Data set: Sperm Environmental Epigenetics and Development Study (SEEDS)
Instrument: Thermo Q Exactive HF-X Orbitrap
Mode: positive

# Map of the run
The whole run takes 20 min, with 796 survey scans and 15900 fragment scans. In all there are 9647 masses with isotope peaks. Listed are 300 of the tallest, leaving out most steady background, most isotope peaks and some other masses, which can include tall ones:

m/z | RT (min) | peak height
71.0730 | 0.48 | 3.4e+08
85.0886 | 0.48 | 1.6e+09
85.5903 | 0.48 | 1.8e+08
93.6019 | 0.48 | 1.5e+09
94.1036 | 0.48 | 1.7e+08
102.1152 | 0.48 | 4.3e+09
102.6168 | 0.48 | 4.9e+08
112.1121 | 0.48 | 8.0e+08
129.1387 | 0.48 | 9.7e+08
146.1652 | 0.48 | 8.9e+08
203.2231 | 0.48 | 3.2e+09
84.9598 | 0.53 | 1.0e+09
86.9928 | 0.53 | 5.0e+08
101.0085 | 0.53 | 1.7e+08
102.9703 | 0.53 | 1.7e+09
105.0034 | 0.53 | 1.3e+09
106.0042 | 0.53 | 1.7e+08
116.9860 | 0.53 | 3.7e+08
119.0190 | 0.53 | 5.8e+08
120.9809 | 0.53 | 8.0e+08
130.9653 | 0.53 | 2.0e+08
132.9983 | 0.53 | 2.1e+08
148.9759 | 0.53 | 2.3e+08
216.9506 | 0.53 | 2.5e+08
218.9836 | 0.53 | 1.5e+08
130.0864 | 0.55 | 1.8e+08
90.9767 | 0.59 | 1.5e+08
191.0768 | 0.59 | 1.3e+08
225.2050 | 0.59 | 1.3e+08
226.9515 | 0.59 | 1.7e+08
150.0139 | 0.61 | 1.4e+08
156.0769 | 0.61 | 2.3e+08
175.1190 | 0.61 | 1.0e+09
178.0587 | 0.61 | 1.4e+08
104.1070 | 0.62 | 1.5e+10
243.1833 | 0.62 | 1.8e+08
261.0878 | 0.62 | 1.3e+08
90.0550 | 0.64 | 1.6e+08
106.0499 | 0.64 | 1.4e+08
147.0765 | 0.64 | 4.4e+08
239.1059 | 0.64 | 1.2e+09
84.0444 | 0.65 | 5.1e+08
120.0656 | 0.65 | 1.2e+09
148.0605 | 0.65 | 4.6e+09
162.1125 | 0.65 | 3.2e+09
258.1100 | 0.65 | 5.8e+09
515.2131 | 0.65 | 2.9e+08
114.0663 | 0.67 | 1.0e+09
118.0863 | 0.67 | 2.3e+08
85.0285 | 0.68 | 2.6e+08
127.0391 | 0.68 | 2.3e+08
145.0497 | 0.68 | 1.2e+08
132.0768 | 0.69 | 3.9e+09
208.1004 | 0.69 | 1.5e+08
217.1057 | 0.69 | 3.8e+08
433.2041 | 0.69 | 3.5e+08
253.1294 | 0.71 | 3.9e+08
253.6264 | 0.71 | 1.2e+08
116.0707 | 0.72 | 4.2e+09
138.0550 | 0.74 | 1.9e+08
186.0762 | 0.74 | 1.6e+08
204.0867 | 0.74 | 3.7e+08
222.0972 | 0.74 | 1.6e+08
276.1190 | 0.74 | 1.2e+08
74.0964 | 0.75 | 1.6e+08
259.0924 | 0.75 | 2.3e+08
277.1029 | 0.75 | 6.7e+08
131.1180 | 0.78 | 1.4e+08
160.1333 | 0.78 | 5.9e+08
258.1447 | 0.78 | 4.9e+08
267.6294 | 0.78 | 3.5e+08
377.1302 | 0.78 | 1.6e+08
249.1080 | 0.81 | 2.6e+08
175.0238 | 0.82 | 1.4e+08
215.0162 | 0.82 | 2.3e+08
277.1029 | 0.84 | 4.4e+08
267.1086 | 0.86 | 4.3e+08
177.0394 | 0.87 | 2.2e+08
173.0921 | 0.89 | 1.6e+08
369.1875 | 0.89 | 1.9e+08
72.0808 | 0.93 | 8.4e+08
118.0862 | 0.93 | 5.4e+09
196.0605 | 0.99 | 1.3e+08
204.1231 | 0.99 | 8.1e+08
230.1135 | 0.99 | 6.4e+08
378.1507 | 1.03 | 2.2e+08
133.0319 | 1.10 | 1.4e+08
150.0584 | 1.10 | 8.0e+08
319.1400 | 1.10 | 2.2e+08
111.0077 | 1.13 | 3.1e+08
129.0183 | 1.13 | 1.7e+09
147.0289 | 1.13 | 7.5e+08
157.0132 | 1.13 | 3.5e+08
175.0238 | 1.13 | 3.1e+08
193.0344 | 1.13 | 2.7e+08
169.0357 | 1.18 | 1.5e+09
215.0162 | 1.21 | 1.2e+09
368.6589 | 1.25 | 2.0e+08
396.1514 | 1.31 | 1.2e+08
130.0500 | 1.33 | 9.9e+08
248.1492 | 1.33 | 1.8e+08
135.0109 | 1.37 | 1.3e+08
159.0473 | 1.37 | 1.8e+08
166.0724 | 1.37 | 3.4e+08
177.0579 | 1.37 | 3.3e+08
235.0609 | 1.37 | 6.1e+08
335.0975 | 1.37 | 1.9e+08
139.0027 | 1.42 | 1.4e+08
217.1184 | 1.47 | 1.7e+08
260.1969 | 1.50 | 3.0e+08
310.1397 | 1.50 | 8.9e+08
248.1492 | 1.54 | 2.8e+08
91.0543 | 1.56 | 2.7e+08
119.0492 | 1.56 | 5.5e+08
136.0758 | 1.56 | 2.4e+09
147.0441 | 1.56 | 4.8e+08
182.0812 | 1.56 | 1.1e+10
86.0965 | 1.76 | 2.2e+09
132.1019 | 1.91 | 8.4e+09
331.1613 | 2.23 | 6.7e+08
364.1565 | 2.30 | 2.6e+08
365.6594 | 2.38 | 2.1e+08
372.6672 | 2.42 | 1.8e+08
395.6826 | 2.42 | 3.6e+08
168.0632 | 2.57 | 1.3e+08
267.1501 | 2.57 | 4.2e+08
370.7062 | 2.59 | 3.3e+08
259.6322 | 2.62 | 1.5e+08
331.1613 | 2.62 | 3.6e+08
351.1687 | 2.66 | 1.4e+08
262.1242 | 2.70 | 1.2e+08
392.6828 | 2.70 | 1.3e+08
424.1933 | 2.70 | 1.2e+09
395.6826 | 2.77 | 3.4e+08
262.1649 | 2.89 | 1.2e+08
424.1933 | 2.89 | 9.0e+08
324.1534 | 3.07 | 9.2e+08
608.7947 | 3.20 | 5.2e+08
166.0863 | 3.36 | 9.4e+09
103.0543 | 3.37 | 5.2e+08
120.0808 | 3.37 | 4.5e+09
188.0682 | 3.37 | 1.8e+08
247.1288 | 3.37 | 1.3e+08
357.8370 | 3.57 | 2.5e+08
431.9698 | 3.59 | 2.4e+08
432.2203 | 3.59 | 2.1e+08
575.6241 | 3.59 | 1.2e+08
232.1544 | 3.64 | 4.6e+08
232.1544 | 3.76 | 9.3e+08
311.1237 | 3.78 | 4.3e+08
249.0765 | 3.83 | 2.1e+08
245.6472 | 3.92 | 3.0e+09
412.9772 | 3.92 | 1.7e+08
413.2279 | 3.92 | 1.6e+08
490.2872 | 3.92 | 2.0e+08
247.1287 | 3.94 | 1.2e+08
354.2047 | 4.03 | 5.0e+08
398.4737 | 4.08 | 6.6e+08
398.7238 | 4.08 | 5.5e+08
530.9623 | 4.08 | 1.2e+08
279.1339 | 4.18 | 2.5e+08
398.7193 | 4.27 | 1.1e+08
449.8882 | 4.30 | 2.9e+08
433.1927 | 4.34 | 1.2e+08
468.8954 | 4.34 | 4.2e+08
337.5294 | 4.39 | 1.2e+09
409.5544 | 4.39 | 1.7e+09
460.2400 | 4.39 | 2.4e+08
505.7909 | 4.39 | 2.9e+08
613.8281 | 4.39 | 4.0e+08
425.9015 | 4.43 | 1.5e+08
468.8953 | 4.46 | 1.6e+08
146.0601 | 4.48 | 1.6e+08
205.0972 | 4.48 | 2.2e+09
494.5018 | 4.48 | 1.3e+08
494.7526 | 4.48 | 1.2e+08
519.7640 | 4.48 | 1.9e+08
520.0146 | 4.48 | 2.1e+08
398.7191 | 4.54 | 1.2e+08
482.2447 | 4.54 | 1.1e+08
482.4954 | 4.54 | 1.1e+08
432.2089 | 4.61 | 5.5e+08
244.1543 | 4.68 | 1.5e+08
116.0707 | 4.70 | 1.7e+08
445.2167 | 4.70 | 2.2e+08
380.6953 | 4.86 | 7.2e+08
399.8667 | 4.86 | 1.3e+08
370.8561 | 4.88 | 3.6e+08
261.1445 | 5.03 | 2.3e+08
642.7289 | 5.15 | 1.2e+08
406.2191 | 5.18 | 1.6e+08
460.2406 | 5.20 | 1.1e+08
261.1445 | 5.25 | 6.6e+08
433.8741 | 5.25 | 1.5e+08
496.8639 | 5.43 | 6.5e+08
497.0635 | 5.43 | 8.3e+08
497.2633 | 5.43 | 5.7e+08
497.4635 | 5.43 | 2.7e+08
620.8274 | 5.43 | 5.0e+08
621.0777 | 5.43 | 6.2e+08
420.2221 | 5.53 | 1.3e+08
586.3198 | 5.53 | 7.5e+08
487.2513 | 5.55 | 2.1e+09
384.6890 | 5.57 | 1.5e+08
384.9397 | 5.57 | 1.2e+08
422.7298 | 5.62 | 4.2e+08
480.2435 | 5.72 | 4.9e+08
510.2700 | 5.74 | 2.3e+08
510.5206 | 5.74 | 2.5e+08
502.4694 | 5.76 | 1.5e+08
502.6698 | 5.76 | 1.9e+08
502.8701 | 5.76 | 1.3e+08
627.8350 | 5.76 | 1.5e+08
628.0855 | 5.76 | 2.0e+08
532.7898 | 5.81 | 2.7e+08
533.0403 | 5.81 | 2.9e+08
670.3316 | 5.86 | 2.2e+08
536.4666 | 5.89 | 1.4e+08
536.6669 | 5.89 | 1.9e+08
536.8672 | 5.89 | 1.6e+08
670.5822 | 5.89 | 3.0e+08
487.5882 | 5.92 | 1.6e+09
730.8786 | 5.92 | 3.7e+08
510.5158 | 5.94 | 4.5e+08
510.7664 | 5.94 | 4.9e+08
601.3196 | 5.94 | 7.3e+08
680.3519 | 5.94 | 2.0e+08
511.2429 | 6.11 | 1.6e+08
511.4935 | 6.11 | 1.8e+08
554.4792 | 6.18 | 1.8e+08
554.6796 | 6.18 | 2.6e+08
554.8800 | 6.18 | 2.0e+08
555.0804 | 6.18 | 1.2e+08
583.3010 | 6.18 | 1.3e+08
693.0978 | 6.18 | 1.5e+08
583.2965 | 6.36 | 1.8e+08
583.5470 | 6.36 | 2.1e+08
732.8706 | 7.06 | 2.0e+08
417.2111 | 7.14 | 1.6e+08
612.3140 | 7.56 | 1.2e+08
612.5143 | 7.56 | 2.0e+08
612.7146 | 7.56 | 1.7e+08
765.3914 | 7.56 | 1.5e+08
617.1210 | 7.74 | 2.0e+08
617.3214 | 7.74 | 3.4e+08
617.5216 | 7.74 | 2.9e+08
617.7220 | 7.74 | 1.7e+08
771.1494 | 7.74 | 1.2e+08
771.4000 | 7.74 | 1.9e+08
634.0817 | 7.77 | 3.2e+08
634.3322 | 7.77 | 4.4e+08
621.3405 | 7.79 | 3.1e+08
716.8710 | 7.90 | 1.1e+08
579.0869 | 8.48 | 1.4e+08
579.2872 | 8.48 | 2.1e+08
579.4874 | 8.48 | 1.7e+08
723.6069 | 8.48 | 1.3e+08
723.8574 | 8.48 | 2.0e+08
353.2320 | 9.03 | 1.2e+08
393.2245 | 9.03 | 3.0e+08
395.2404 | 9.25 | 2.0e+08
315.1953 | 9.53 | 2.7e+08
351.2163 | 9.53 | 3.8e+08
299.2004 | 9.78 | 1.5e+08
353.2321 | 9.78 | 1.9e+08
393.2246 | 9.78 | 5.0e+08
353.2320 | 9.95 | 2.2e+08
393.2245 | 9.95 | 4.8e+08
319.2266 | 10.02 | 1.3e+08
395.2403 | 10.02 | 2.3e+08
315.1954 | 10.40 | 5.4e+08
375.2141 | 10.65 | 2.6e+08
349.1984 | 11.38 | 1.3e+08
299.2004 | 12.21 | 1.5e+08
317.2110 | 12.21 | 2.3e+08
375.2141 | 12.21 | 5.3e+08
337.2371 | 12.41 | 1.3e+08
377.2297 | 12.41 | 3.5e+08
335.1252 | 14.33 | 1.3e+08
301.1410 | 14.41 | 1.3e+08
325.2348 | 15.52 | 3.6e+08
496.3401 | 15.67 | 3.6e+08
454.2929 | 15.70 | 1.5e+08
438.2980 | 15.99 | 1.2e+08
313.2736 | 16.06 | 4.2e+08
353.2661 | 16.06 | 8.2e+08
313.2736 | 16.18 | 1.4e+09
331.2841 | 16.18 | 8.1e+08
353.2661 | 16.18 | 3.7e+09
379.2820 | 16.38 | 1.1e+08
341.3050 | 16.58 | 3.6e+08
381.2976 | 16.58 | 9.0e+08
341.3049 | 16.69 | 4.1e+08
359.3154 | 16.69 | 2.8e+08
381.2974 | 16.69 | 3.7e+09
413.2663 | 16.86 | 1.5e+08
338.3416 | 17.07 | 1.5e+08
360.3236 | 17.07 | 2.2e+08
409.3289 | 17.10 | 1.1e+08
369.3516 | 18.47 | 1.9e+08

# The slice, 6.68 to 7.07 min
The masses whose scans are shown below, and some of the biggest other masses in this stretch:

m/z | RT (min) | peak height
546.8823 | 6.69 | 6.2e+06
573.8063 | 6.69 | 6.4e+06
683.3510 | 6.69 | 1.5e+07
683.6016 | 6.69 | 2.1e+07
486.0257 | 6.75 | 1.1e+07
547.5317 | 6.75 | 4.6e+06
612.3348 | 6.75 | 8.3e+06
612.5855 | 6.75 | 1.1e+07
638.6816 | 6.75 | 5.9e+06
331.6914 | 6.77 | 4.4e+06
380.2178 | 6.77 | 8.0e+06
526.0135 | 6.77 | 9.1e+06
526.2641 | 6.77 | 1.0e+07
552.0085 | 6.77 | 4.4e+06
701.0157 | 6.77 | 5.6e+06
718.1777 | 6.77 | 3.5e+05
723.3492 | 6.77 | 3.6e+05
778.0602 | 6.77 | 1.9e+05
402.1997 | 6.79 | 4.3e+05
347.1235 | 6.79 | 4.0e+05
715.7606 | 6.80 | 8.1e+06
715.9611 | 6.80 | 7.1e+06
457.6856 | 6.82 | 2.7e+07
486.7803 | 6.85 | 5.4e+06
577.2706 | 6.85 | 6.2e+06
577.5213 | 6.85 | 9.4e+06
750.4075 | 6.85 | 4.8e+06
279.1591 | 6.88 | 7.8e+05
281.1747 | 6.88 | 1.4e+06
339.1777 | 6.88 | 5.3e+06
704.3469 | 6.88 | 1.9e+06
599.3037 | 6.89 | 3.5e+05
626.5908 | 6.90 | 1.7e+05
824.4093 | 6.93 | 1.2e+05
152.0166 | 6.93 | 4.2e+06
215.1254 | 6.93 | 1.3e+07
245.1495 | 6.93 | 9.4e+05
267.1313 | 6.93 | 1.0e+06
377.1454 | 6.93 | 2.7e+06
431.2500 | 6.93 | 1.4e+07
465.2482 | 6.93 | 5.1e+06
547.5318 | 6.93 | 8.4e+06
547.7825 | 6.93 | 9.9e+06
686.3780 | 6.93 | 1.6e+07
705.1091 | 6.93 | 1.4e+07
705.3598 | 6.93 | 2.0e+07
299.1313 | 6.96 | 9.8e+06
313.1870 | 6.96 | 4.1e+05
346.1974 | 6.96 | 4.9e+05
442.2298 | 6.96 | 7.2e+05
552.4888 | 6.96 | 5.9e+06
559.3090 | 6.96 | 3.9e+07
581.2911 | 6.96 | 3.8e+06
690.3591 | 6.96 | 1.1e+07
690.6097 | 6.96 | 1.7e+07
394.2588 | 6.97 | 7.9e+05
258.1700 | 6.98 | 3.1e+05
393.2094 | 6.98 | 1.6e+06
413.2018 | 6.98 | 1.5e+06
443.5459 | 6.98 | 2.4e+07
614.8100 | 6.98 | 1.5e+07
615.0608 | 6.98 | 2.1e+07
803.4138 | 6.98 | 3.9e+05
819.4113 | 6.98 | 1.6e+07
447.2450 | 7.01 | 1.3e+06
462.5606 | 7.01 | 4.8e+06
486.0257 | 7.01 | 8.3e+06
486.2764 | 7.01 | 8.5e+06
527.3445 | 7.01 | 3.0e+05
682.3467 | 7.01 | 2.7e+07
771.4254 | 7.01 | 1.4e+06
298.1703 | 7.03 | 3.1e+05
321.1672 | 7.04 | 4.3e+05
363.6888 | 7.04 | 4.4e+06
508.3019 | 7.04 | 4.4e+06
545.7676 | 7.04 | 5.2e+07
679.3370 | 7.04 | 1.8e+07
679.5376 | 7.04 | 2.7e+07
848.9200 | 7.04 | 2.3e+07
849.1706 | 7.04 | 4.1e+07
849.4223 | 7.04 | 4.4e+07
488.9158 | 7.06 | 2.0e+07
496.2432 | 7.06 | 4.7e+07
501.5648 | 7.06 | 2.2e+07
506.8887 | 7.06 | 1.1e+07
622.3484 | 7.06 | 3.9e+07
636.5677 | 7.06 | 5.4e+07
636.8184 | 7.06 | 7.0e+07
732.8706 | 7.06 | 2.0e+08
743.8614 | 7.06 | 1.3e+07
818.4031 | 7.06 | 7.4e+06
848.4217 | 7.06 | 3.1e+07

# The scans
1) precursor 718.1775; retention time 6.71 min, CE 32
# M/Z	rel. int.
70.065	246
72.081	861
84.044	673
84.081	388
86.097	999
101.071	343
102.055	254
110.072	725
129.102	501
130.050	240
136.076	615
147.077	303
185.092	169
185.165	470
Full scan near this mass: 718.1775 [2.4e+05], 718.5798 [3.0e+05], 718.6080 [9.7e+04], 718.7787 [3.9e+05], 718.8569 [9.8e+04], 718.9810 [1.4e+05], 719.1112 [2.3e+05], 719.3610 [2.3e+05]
Small ions: 147.077 C5H11N2O3+, 136.076 C8H10NO+, 130.050 C5H8NO3+, 129.102 C6H13N2O+, 110.072 C5H8N3+, 102.055 C4H8NO2+, 101.071 C4H9N2O+, 86.097 C5H12N+, 84.081 C5H10N+, 84.044 C4H6NO+, 72.081 C4H10N+, 70.065 C4H8N+. The spectrum may be mixed.

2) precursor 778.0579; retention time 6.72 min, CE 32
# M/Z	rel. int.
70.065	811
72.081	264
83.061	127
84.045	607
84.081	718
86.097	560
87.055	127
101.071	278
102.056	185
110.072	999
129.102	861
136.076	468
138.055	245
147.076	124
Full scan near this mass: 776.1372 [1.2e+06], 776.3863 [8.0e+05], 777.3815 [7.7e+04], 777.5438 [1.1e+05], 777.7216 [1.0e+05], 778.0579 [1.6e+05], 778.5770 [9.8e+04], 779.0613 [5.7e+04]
Small ions: 136.076 C8H10NO+, 129.102 C6H13N2O+, 110.072 C5H8N3+, 102.056 C4H8NO2+, 101.071 C4H9N2O+, 87.055 C3H7N2O+, 86.097 C5H12N+, 84.081 C5H10N+, 84.045 C4H6NO+, 83.061 C4H7N2+, 72.081 C4H10N+, 70.065 C4H8N+. The spectrum may be mixed.

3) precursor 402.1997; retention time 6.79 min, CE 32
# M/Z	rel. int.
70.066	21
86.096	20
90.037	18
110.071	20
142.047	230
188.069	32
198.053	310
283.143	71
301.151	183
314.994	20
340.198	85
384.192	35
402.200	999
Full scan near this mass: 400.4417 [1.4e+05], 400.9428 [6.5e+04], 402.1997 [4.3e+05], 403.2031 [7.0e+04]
Likely formula C19H29N3O5 ([M+Na]+, ion C19H29N3NaO5+). Class: Polypeptides.
Fragment ions: m/z 70.066 C4H8N+ | m/z 86.096 C5H12N+ | m/z 110.071 C5H8N3+ | m/z 142.047 C4H9NNaO3+ | m/z 188.069 C9H11NNaO2+ | m/z 198.053 C10H9NNaO2+ | m/z 283.143 C15H20N2NaO2+ | m/z 301.151 C15H22N2NaO3+ | m/z 402.200 precursor
Chance of each structure for C19H29N3O5 [M+Na]+: Leu-Phe-Thr, CC(C)CC(N)C(=O)NC(Cc1ccccc1)C(=O)NC(C(=O)O)C(C)O, p=0.07 | Ile-Phe-Thr, CCC(C)C(N)C(=O)NC(Cc1ccccc1)C(=O)NC(C(=O)O)C(C)O, p=0.04 | something else, p=0.89

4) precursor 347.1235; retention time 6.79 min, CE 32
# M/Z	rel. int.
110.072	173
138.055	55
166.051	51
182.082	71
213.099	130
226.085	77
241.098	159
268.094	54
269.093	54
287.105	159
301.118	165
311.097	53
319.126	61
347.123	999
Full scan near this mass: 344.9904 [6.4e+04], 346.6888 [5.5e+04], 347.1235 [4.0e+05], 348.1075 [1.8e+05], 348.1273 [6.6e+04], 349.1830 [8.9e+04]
Likely formula C17H18N2O6 ([M+H]+, ion C17H19N2O6+).

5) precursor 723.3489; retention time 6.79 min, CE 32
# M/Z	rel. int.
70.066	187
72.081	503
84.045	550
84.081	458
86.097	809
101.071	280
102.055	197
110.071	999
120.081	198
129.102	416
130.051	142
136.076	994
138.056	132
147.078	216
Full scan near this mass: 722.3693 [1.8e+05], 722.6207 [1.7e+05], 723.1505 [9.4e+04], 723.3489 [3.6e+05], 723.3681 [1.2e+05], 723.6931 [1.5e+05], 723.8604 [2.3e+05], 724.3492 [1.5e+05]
Small ions: 136.076 C8H10NO+, 129.102 C6H13N2O+, 120.081 C8H10N+, 110.071 C5H8N3+, 102.055 C4H8NO2+, 101.071 C4H9N2O+, 86.097 C5H12N+, 84.081 C5H10N+, 84.045 C4H6NO+, 72.081 C4H10N+, 70.066 C4H8N+. The spectrum may be mixed.

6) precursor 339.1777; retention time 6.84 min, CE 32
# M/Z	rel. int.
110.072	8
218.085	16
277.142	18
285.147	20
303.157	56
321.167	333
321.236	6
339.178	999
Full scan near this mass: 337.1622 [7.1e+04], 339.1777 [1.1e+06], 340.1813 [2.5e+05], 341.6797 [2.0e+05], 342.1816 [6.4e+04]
Composition C16H28NaO6+; not identified further.
Fragment ions: m/z 277.142 C14H22NaO4+ | m/z 321.167 C16H26NaO5+ | m/z 339.178 precursor
Chance of each structure for C16H28O6 [M+Na]+: CC(O)CCCC(O)C=CC1C(O)CC(O)C1CCC(=O)O, p=0.20 | 2,3,4,5-tetranor-thromboxane B1, CCCCCC(O)C=CC1OC(O)CC(O)C1CCC(=O)O, p=0.09 | something else, p=0.71

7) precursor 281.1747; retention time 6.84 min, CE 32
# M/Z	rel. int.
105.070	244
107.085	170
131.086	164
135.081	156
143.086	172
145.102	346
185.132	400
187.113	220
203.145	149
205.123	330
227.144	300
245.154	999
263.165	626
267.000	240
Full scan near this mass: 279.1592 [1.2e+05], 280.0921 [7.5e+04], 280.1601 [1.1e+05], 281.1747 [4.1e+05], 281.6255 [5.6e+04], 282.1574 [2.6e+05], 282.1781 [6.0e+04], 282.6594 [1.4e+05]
Likely formula C16H24O4 ([M+H]+, ion C16H25O4+).
Fragment ions: m/z 105.070 C8H9+ | m/z 107.085 C8H11+ | m/z 131.086 C10H11+ | m/z 135.081 C9H11O+ | m/z 143.086 C11H11+ | m/z 145.102 C11H13+ | m/z 185.132 C14H17+ | m/z 187.113 C13H15O+ | m/z 205.123 C13H17O2+ | m/z 227.144 C16H19O+ | m/z 245.154 C16H21O2+ | m/z 263.165 C16H23O3+
Chance of each structure for C16H24O4 [M+H]+: CC1CCCC=CC2CC(O)CC2C(O)C=CC(=O)O1, p=0.28 | CC(=O)C=CC1CCC(=O)C1CCCCCCC(=O)O, p=0.05 | something else, p=0.67

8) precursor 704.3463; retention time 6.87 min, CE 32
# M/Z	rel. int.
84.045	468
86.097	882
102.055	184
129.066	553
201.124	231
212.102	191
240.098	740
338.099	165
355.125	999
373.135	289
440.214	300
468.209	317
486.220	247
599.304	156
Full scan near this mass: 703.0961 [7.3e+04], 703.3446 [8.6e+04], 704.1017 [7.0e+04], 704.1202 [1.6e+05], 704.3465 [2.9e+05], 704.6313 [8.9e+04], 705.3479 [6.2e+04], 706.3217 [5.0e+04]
Likely formula C29H49N7O13 ([M+H]+, ion C29H50N7O13+).
Fragment ions: m/z 84.045 C4H6NO+ | m/z 86.097 C5H12N+ | m/z 102.055 C4H8NO2+ | m/z 129.066 C5H9N2O2+ | m/z 201.124 C9H17N2O3+ | m/z 212.102 C9H14N3O3+ | m/z 240.098 C10H14N3O4+ | m/z 338.099 C14H16N3O7+ | m/z 599.304 C26H43N6O10+

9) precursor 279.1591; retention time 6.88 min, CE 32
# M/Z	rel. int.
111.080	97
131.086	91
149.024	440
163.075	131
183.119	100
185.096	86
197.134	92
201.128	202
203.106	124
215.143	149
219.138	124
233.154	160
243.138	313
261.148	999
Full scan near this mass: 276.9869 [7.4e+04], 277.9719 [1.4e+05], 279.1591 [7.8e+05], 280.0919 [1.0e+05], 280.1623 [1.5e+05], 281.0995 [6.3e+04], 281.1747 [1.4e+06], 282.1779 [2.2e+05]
Likely formula C16H22O4 ([M+H]+, ion C16H23O4+).
Fragment ions: m/z 111.080 C7H11O+ | m/z 131.086 C10H11+ | m/z 149.024 C8H5O3+ | m/z 163.075 C10H11O2+ | m/z 185.096 C13H13O+ | m/z 201.128 C14H17O+ | m/z 203.106 C13H15O2+ | m/z 215.143 C15H19O+ | m/z 219.138 C14H19O2+ | m/z 233.154 C15H21O2+ | m/z 243.138 C16H19O2+ | m/z 261.148 C16H21O3+

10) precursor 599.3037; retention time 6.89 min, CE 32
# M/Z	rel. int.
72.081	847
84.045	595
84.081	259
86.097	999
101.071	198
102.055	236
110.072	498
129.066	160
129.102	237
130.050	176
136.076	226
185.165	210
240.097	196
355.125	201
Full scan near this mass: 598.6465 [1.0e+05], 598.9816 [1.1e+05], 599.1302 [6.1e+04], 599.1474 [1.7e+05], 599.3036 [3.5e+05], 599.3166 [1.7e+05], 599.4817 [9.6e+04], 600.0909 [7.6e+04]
Small ions: 136.076 C8H10NO+, 130.050 C5H8NO3+, 129.102 C6H13N2O+, 129.066 C5H9N2O2+, 110.072 C5H8N3+, 102.055 C4H8NO2+, 101.071 C4H9N2O+, 86.097 C5H12N+, 84.081 C5H10N+, 84.045 C4H6NO+, 72.081 C4H10N+. Tentative formulas, best first: C26H43N6O10+, score 0.13. The spectrum may be mixed.

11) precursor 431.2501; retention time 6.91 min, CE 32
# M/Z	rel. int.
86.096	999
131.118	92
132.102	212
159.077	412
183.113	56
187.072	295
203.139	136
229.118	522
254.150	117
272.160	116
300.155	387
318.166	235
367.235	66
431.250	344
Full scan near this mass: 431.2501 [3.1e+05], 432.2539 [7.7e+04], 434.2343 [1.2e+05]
Likely formula C19H34N4O7 ([M+H]+, ion C19H35N4O7+).
Fragment ions: m/z 86.096 C5H12N+ | m/z 131.118 C6H15N2O+ | m/z 132.102 C6H14NO2+ | m/z 159.077 C6H11N2O3+ | m/z 183.113 C9H15N2O2+ | m/z 187.072 C7H11N2O4+ | m/z 203.139 C9H19N2O3+ | m/z 229.118 C10H17N2O4+ | m/z 254.150 C12H20N3O3+ | m/z 272.160 C12H22N3O4+ | m/z 300.155 C13H22N3O5+ | m/z 318.166 C13H24N3O6+ | m/z 367.235 C18H31N4O4+ | m/z 431.250 precursor

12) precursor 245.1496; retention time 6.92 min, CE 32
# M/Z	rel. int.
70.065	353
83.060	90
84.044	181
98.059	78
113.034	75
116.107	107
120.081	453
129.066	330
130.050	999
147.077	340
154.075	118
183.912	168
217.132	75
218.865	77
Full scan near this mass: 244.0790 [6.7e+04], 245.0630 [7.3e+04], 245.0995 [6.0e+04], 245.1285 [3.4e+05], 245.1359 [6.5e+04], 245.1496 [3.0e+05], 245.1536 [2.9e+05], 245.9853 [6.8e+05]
[M+H]+ of C11H20N2O4; probably hexanoylglutamine, CCCCCC(=O)NC(CCC(N)=O)C(=O)O or a near isomer. Class: Carboxylic acids and derivatives. The spectrum may be mixed.
Fragment ions: m/z 70.065 C4H8N+ | m/z 83.060 C4H7N2+ | m/z 84.044 C4H6NO+ | m/z 98.059 C5H8NO+ | m/z 113.034 C4H5N2O2+ | m/z 116.107 C6H14NO+ | m/z 120.081 C8H10N+ | m/z 129.066 C5H9N2O2+ | m/z 130.050 C5H8NO3+ | m/z 147.077 C5H11N2O3+ | m/z 154.075 C7H10N2O2+•
Chance of each structure for C11H20N2O4 [M+H]+: hexanoylglutamine, CCCCCC(=O)NC(CCC(N)=O)C(=O)O, p=0.12 | something else, p=0.88

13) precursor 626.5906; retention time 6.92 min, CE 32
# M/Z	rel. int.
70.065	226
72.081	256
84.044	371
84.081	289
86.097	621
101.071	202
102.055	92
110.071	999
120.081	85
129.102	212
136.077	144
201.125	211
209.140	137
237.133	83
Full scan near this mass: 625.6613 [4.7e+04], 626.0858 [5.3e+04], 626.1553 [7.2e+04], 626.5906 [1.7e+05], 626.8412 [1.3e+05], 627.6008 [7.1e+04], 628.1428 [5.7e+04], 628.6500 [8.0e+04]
Small ions: 120.081 C8H10N+, 110.071 C5H8N3+, 102.055 C4H8NO2+, 101.071 C4H9N2O+, 86.097 C5H12N+, 84.081 C5H10N+, 84.044 C4H6NO+, 72.081 C4H10N+, 70.065 C4H8N+. The spectrum may be mixed.

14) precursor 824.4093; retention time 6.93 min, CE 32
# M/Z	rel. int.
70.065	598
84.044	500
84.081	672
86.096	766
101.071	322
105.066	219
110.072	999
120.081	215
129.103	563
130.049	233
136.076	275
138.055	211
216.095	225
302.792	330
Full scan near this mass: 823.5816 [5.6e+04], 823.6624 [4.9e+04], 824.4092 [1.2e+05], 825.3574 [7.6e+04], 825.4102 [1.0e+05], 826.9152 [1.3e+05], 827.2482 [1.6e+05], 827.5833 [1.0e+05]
Small ions: 136.076 C8H10NO+, 129.103 C6H13N2O+, 120.081 C8H10N+, 110.072 C5H8N3+, 105.066 C3H9N2O2+, 101.071 C4H9N2O+, 86.096 C5H12N+, 84.081 C5H10N+, 70.065 C4H8N+.

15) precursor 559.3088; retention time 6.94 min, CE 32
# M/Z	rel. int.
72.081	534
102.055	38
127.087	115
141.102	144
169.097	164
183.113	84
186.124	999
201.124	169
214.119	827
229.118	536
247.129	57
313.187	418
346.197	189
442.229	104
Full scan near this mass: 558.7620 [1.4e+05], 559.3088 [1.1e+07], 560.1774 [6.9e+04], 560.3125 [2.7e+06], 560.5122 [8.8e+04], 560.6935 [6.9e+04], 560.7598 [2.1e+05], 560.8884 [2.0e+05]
Likely formula C24H42N6O9 ([M+H]+, ion C24H43N6O9+). Class: Carboxylic acids and derivatives.
Fragment ions: m/z 72.081 C4H10N+ | m/z 127.087 C6H11N2O+ | m/z 141.102 C7H13N2O+ | m/z 169.097 C8H13N2O2+ | m/z 183.113 C9H15N2O2+ | m/z 186.124 C8H16N3O2+ | m/z 201.124 C9H17N2O3+ | m/z 214.119 C9H16N3O3+ | m/z 229.118 C10H17N2O4+ | m/z 247.129 C10H19N2O5+ | m/z 346.197 C15H28N3O6+ | m/z 442.229 C19H32N5O7+
Chance of each structure for C24H42N6O9 [M+H]+: CC(C)C(NC(=O)C(CCC(=O)O)NC(=O)C(NC(=O)C(NC(=O)C(N)CC(N)=O)C(C)C)C(C)C)C(=O)O (in silico), p=0.15 | something else, p=0.85

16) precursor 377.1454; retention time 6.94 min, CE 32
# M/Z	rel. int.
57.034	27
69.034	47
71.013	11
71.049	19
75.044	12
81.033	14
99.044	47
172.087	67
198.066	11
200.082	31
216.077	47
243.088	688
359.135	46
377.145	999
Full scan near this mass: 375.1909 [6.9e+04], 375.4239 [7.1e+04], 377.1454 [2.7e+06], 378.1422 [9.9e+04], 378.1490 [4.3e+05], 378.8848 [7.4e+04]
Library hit: Riboflavin; C17H20N4O6; [M+H]+; Cc1cc2nc3c(=O)[nH]c(=O)nc-3n(CC(O)C(O)C(O)CO)c2cc1C. Belongs to Organoheterocyclic compounds > Pteridines and derivatives.
Fragment ions: m/z 57.034 C3H5O+ | m/z 69.034 C4H5O+ | m/z 71.013 C3H3O2+ | m/z 71.049 C4H7O+ | m/z 75.044 C3H7O2+ | m/z 81.033 C5H5O+ | m/z 99.044 C5H7O2+ | m/z 172.087 C10H10N3+ | m/z 200.082 C11H10N3O+ | m/z 216.077 C11H10N3O2+ | m/z 243.088 C12H11N4O2+ (*n1c2nc(=O)[nH]c(=O)c-2nc2cc(C)c(C)cc21) | m/z 359.135 C17H19N4O5+ | m/z 377.145 precursor

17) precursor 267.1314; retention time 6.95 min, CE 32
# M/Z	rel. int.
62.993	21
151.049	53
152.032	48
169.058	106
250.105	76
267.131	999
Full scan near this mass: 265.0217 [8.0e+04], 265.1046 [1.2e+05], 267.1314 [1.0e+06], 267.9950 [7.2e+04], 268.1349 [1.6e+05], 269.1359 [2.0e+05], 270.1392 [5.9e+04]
Appears at about the same time as scan 12, and together they fit one molecule, C11H20N2O4, as [M+H]+ there and [M+Na]+ here. From this scan alone: [M+Na]+ of C11H20N2O4; a weak lead is isocaproylglutamine, CC(C)CCC(=O)NC(CCC(N)=O)C(=O)O or something close to it. Class: Carboxylic acids and derivatives.
Fragment ions: m/z 151.049 C5H8N2NaO2+ | m/z 152.032 C5H7NNaO3+ | m/z 169.058 C5H10N2NaO3+ | m/z 250.105 C11H17NNaO4+ | m/z 267.131 precursor
Chance of each structure for C11H20N2O4 [M+Na]+: isocaproylglutamine, CC(C)CCC(=O)NC(CCC(N)=O)C(=O)O, p=0.12 | hexanoylglutamine, CCCCCC(=O)NC(CCC(N)=O)C(=O)O, p=0.09 | something else, p=0.79

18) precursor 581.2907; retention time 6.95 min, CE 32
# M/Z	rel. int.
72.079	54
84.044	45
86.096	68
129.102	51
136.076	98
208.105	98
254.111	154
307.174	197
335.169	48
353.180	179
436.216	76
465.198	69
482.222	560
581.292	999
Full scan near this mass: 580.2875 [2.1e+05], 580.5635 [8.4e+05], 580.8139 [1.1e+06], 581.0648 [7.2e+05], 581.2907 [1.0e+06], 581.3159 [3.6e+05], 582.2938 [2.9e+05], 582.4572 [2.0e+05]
Comes out with scan 15, and the two masses fit one molecule, C24H42N6O9, as [M+H]+ there and [M+Na]+ here. That would make the ion C24H42N6NaO9+.
Fragment ions: m/z 84.044 C4H6NO+ | m/z 86.096 C5H12N+ | m/z 129.102 C6H13N2O+ | m/z 136.076 C8H10NO+ | m/z 208.105 C8H15N3NaO2+ | m/z 254.111 C9H17N3NaO4+ | m/z 307.174 C13H24N4NaO3+ | m/z 436.216 C18H31N5NaO6+ | m/z 482.222 C19H33N5NaO8+ | m/z 581.292 precursor
Chance of each structure for C24H42N6O9 [M+Na]+: CC(C)C(NC(=O)C(CCC(=O)O)NC(=O)C(NC(=O)C(NC(=O)C(N)CC(N)=O)C(C)C)C(C)C)C(=O)O (in silico), p=0.18 | something else, p=0.82

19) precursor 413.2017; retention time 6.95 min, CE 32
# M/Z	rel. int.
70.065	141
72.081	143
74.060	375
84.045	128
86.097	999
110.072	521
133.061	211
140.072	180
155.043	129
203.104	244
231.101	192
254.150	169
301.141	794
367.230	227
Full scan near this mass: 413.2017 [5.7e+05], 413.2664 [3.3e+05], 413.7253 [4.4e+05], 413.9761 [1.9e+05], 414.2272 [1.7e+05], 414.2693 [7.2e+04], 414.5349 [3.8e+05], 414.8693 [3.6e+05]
Small ions: 86.097 C5H12N+, 84.045 C4H6NO+, 74.060 C3H8NO+, 72.081 C4H10N+, 70.065 C4H8N+. The spectrum may be mixed.

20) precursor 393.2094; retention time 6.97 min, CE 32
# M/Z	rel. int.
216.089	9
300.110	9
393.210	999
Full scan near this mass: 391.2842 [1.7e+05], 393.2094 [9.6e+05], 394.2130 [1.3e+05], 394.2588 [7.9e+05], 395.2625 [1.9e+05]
Composition C16H34NaO9+; not identified further. This ion alone may not settle the call.

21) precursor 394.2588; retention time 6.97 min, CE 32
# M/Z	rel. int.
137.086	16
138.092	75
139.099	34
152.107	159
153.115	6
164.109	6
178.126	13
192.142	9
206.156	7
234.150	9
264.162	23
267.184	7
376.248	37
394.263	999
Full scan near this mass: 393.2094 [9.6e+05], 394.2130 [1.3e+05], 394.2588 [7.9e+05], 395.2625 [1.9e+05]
Neutral losses: H2O to 376.248. Small ions: 152.107 C9H14NO+, 138.092 C8H12NO+.

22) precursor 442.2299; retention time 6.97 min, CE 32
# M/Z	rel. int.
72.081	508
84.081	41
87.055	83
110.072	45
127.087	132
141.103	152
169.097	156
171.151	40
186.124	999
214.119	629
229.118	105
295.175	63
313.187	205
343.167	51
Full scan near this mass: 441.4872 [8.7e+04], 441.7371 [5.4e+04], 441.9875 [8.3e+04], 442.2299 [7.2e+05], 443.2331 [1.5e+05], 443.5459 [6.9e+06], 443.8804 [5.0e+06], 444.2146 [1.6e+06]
Appears at about the same time as scan 15, whose fragments include this mass, so it may be a piece broken off in the ion source. Without that clue: Tentative composition C19H32N5O7+.
Fragment ions: m/z 72.081 C4H10N+ | m/z 84.081 C5H10N+ | m/z 87.055 C3H7N2O+ | m/z 110.072 C5H8N3+ | m/z 127.087 C6H11N2O+ | m/z 141.103 C7H13N2O+ | m/z 169.097 C8H13N2O2+ | m/z 186.124 C8H16N3O2+ | m/z 214.119 C9H16N3O3+ | m/z 229.118 C10H17N2O4+ | m/z 295.175 C13H27O7+ | m/z 313.187 C14H25N4O4+

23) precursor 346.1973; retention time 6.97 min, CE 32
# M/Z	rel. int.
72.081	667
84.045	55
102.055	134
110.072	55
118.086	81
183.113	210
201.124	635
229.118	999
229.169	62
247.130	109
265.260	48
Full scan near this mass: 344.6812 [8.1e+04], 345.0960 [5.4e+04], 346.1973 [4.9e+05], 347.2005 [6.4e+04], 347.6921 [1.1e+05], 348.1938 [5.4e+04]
Comes out with scan 15, whose fragments include this mass, so it may be a piece broken off in the ion source. Without that clue: Likely formula C15H27N3O6 ([M+H]+, ion C15H28N3O6+).
Fragment ions: m/z 72.081 C4H10N+ | m/z 84.045 C4H6NO+ | m/z 102.055 C4H8NO2+ | m/z 110.072 C5H8N3+ | m/z 118.086 C5H12NO2+ | m/z 183.113 C9H15N2O2+ | m/z 201.124 C9H17N2O3+ | m/z 229.118 C10H17N2O4+ | m/z 247.130 C10H19N2O5+
Chance of each structure for C15H27N3O6 [M+H]+: Val-Glu-Val, CC(C)C(N)C(=O)NC(CCC(=O)O)C(=O)NC(C(=O)O)C(C)C, p=0.28 | Glu-Val-Val, CC(C)C(NC(=O)C(NC(=O)C(N)CCC(=O)O)C(C)C)C(=O)O, p=0.10 | something else, p=0.62

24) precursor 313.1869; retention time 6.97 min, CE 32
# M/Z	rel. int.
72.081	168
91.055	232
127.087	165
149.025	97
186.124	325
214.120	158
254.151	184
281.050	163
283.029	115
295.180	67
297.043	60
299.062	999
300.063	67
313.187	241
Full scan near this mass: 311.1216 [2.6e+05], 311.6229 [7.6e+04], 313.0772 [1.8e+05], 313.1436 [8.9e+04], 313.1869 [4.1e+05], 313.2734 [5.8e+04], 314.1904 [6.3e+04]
Comes out with scan 15, which has this ion among its fragments, so it may be a piece broken off in the ion source. From this scan alone: Small ions: 127.087 C6H11N2O+, 91.055 C7H7+, 72.081 C4H10N+. The spectrum may be mixed.

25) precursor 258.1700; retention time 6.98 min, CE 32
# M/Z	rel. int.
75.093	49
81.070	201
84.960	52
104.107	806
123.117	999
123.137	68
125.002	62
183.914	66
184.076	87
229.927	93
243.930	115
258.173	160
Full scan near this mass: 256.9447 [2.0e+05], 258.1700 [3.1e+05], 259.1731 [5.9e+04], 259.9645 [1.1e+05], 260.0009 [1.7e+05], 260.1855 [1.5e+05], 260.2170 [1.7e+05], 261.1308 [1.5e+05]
Tentative composition C13H24NO4+. This ion alone may not settle the call.
Fragment ions: m/z 81.070 C6H9+ | m/z 104.107 C5H14NO+ | m/z 123.117 C9H15+

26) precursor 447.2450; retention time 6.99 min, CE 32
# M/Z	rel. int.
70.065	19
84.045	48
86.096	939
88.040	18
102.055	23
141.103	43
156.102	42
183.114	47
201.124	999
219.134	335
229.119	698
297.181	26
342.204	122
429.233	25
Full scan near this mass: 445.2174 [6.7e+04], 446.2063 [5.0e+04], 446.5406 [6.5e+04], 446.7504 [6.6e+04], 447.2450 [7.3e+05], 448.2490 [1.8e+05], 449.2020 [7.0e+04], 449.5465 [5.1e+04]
[M+H]+ of C19H34N4O8; a weak lead is Asp-Leu-Leu-Ser, CC(C)CC(NC(=O)C(N)CC(=O)O)C(=O)NC(CC(C)C)C(=O)NC(CO)C(=O)O or something close to it. Class: Polypeptides.
Fragment ions: m/z 84.045 C4H6NO+ | m/z 86.096 C5H12N+ | m/z 141.103 C7H13N2O+ | m/z 156.102 C8H14NO2+ | m/z 183.114 C9H15N2O2+ | m/z 201.124 C9H17N2O3+ | m/z 219.134 C9H19N2O4+ | m/z 229.119 C10H17N2O4+

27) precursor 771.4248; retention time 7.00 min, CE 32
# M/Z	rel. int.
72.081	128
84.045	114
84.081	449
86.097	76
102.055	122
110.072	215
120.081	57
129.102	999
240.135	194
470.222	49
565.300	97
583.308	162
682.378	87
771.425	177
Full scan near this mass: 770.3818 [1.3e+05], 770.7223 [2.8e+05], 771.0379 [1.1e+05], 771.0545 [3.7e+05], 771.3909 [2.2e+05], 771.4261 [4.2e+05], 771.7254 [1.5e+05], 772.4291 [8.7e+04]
Small ions: 129.102 C6H13N2O+, 120.081 C8H10N+, 110.072 C5H8N3+, 102.055 C4H8NO2+, 86.097 C5H12N+, 84.081 C5H10N+, 84.045 C4H6NO+, 72.081 C4H10N+. The spectrum may be mixed.

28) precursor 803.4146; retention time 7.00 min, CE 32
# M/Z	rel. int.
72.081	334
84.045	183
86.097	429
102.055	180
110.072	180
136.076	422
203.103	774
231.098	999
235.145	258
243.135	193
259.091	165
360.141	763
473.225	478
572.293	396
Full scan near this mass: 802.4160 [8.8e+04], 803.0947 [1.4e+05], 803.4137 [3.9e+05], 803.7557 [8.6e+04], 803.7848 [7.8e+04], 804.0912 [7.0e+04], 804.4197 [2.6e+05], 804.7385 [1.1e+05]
Small ions: 136.076 C8H10NO+, 102.055 C4H8NO2+, 86.097 C5H12N+, 84.045 C4H6NO+, 72.081 C4H10N+.

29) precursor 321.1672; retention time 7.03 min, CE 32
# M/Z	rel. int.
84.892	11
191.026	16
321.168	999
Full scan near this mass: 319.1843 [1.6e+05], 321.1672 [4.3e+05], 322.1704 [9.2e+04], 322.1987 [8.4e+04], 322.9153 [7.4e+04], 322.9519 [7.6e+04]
Tentative composition C16H26NaO5+. This ion alone may not settle the call.

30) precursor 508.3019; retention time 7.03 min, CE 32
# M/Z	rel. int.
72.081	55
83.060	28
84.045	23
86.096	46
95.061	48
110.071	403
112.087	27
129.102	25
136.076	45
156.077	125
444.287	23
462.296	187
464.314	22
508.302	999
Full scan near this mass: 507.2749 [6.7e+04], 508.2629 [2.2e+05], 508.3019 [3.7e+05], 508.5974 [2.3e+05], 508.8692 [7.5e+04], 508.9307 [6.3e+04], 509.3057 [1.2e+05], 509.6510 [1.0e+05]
Tentative composition C26H42N3O7+. The spectrum may be mixed.
Fragment ions: m/z 72.081 C4H10N+ | m/z 83.060 C4H7N2+ | m/z 84.045 C4H6NO+ | m/z 86.096 C5H12N+ | m/z 95.061 C5H7N2+ | m/z 110.071 C5H8N3+ | m/z 112.087 C5H10N3+ | m/z 129.102 C6H13N2O+ | m/z 136.076 C8H10NO+ | m/z 156.077 C6H10N3O2+ | m/z 444.287 C25H38N3O4+ | m/z 462.296 C25H40N3O5+ | m/z 464.314 C25H42N3O5+ | m/z 508.302 precursor

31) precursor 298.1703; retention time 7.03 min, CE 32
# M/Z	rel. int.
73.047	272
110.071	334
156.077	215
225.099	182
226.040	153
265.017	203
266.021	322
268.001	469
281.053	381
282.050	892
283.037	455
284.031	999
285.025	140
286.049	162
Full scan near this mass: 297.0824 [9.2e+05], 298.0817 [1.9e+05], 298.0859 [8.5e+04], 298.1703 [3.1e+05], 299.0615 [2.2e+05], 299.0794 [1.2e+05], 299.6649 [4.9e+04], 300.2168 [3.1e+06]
Small ions: 110.071 C5H8N3+.

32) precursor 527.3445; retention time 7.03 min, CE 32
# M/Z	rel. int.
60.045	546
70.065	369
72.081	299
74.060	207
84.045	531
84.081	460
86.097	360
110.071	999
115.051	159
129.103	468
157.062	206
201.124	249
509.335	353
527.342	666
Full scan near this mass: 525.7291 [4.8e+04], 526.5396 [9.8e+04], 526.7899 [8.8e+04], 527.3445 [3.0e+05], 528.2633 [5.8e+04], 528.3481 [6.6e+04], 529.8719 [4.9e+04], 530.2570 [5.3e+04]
Tentative composition C26H47N4O7+.
Fragment ions: m/z 60.045 C2H6NO+ | m/z 70.065 C4H8N+ | m/z 72.081 C4H10N+ | m/z 74.060 C3H8NO+ | m/z 84.045 C4H6NO+ | m/z 84.081 C5H10N+ | m/z 86.097 C5H12N+ | m/z 110.071 C5H8N3+ | m/z 115.051 C4H7N2O2+ | m/z 129.103 C6H13N2O+ | m/z 201.124 C9H17N2O3+ | m/z 509.335 C26H45N4O6+ | m/z 527.342 precursor

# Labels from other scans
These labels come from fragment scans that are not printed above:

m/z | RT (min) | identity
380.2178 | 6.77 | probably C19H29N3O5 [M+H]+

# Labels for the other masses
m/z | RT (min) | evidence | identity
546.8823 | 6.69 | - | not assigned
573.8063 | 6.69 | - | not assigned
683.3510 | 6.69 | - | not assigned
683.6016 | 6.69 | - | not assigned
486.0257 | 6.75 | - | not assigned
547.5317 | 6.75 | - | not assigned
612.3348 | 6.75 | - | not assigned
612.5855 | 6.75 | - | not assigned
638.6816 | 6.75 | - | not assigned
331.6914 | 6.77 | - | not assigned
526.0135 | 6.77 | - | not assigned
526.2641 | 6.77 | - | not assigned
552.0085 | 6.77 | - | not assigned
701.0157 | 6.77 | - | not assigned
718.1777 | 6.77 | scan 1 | not assigned
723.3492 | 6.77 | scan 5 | not assigned
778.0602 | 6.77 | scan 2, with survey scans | probably an isotope peak of 777.7281
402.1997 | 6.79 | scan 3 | probably C19H29N3O5 [M+Na]+
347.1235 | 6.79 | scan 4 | probably C17H18N2O6 [M+H]+
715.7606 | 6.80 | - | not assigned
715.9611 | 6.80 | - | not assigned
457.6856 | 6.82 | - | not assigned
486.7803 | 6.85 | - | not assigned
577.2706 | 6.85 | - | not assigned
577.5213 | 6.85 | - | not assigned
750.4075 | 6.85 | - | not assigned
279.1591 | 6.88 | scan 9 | probably C16H22O4 [M+H]+
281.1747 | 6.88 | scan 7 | probably C16H24O4 [M+H]+
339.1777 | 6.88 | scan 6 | C16H28NaO6+
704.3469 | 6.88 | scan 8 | probably C29H49N7O13 [M+H]+
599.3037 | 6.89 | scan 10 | not assigned
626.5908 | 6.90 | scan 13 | not assigned
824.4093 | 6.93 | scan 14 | not assigned
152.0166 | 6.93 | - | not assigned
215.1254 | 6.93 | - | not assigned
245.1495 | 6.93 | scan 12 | likely hexanoylglutamine or an isomer, C11H20N2O4 [M+H]+ (the spectrum may be mixed)
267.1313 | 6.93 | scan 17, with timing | tentatively isocaproylglutamine or an isomer, C11H20N2O4 [M+Na]+, though it may just be [M+Na]+ of the molecule that gives 245.1495 (likely hexanoylglutamine or an isomer)
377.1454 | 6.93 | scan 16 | putatively Riboflavin, C17H20N4O6 [M+H]+
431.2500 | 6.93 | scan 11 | probably C19H34N4O7 [M+H]+
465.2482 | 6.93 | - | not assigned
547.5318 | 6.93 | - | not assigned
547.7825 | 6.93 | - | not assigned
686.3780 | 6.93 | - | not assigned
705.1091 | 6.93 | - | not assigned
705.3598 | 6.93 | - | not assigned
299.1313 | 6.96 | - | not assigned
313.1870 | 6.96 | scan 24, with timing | probably an in-source fragment of the molecule that gives 559.3090 (C24H42N6O9)
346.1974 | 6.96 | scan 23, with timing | C15H28N3O6+, probably an in-source fragment of the molecule that gives 559.3090 (C24H42N6O9)
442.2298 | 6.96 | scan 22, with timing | C19H32N5O7+, probably an in-source fragment of the molecule that gives 559.3090 (C24H42N6O9)
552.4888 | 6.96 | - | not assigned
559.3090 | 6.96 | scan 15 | probably C24H42N6O9 [M+H]+
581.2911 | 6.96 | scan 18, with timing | probably [M+Na]+ of the molecule that gives 559.3090 (C24H42N6O9)
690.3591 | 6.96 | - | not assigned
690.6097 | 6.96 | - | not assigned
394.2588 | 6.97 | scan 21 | not assigned
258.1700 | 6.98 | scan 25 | tentatively C13H24NO4+
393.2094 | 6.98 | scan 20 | probably C16H34NaO9+
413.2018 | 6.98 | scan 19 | not assigned
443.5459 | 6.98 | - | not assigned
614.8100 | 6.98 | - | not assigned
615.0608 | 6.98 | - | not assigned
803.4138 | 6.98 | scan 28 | not assigned
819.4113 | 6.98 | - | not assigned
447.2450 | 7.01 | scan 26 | tentatively Asp-Leu-Leu-Ser or an isomer, C19H34N4O8 [M+H]+
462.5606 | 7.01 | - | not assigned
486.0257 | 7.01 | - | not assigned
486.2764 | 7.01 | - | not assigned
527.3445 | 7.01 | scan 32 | tentatively C26H47N4O7+
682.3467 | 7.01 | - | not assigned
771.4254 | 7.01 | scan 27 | not assigned
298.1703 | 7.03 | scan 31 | not assigned
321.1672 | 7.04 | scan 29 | tentatively C16H26NaO5+
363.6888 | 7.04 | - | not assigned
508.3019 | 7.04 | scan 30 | tentatively C26H42N3O7+ (the spectrum may be mixed)
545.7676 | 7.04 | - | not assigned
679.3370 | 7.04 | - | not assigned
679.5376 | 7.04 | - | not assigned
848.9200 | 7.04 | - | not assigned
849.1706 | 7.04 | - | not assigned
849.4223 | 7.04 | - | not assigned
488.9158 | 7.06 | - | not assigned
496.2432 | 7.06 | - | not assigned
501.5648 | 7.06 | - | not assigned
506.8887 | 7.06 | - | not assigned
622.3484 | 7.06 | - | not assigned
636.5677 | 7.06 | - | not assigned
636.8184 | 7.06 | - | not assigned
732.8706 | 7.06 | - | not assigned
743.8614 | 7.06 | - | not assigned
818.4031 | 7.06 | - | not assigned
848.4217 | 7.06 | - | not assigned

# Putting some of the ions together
- At 6.96 min, 5 masses probably come from one molecule, C24H42N6O9: 559.3090 [M+H]+, 581.2911 [M+Na]+, 313.1870 fragment, 346.1974 fragment and 442.2298 fragment.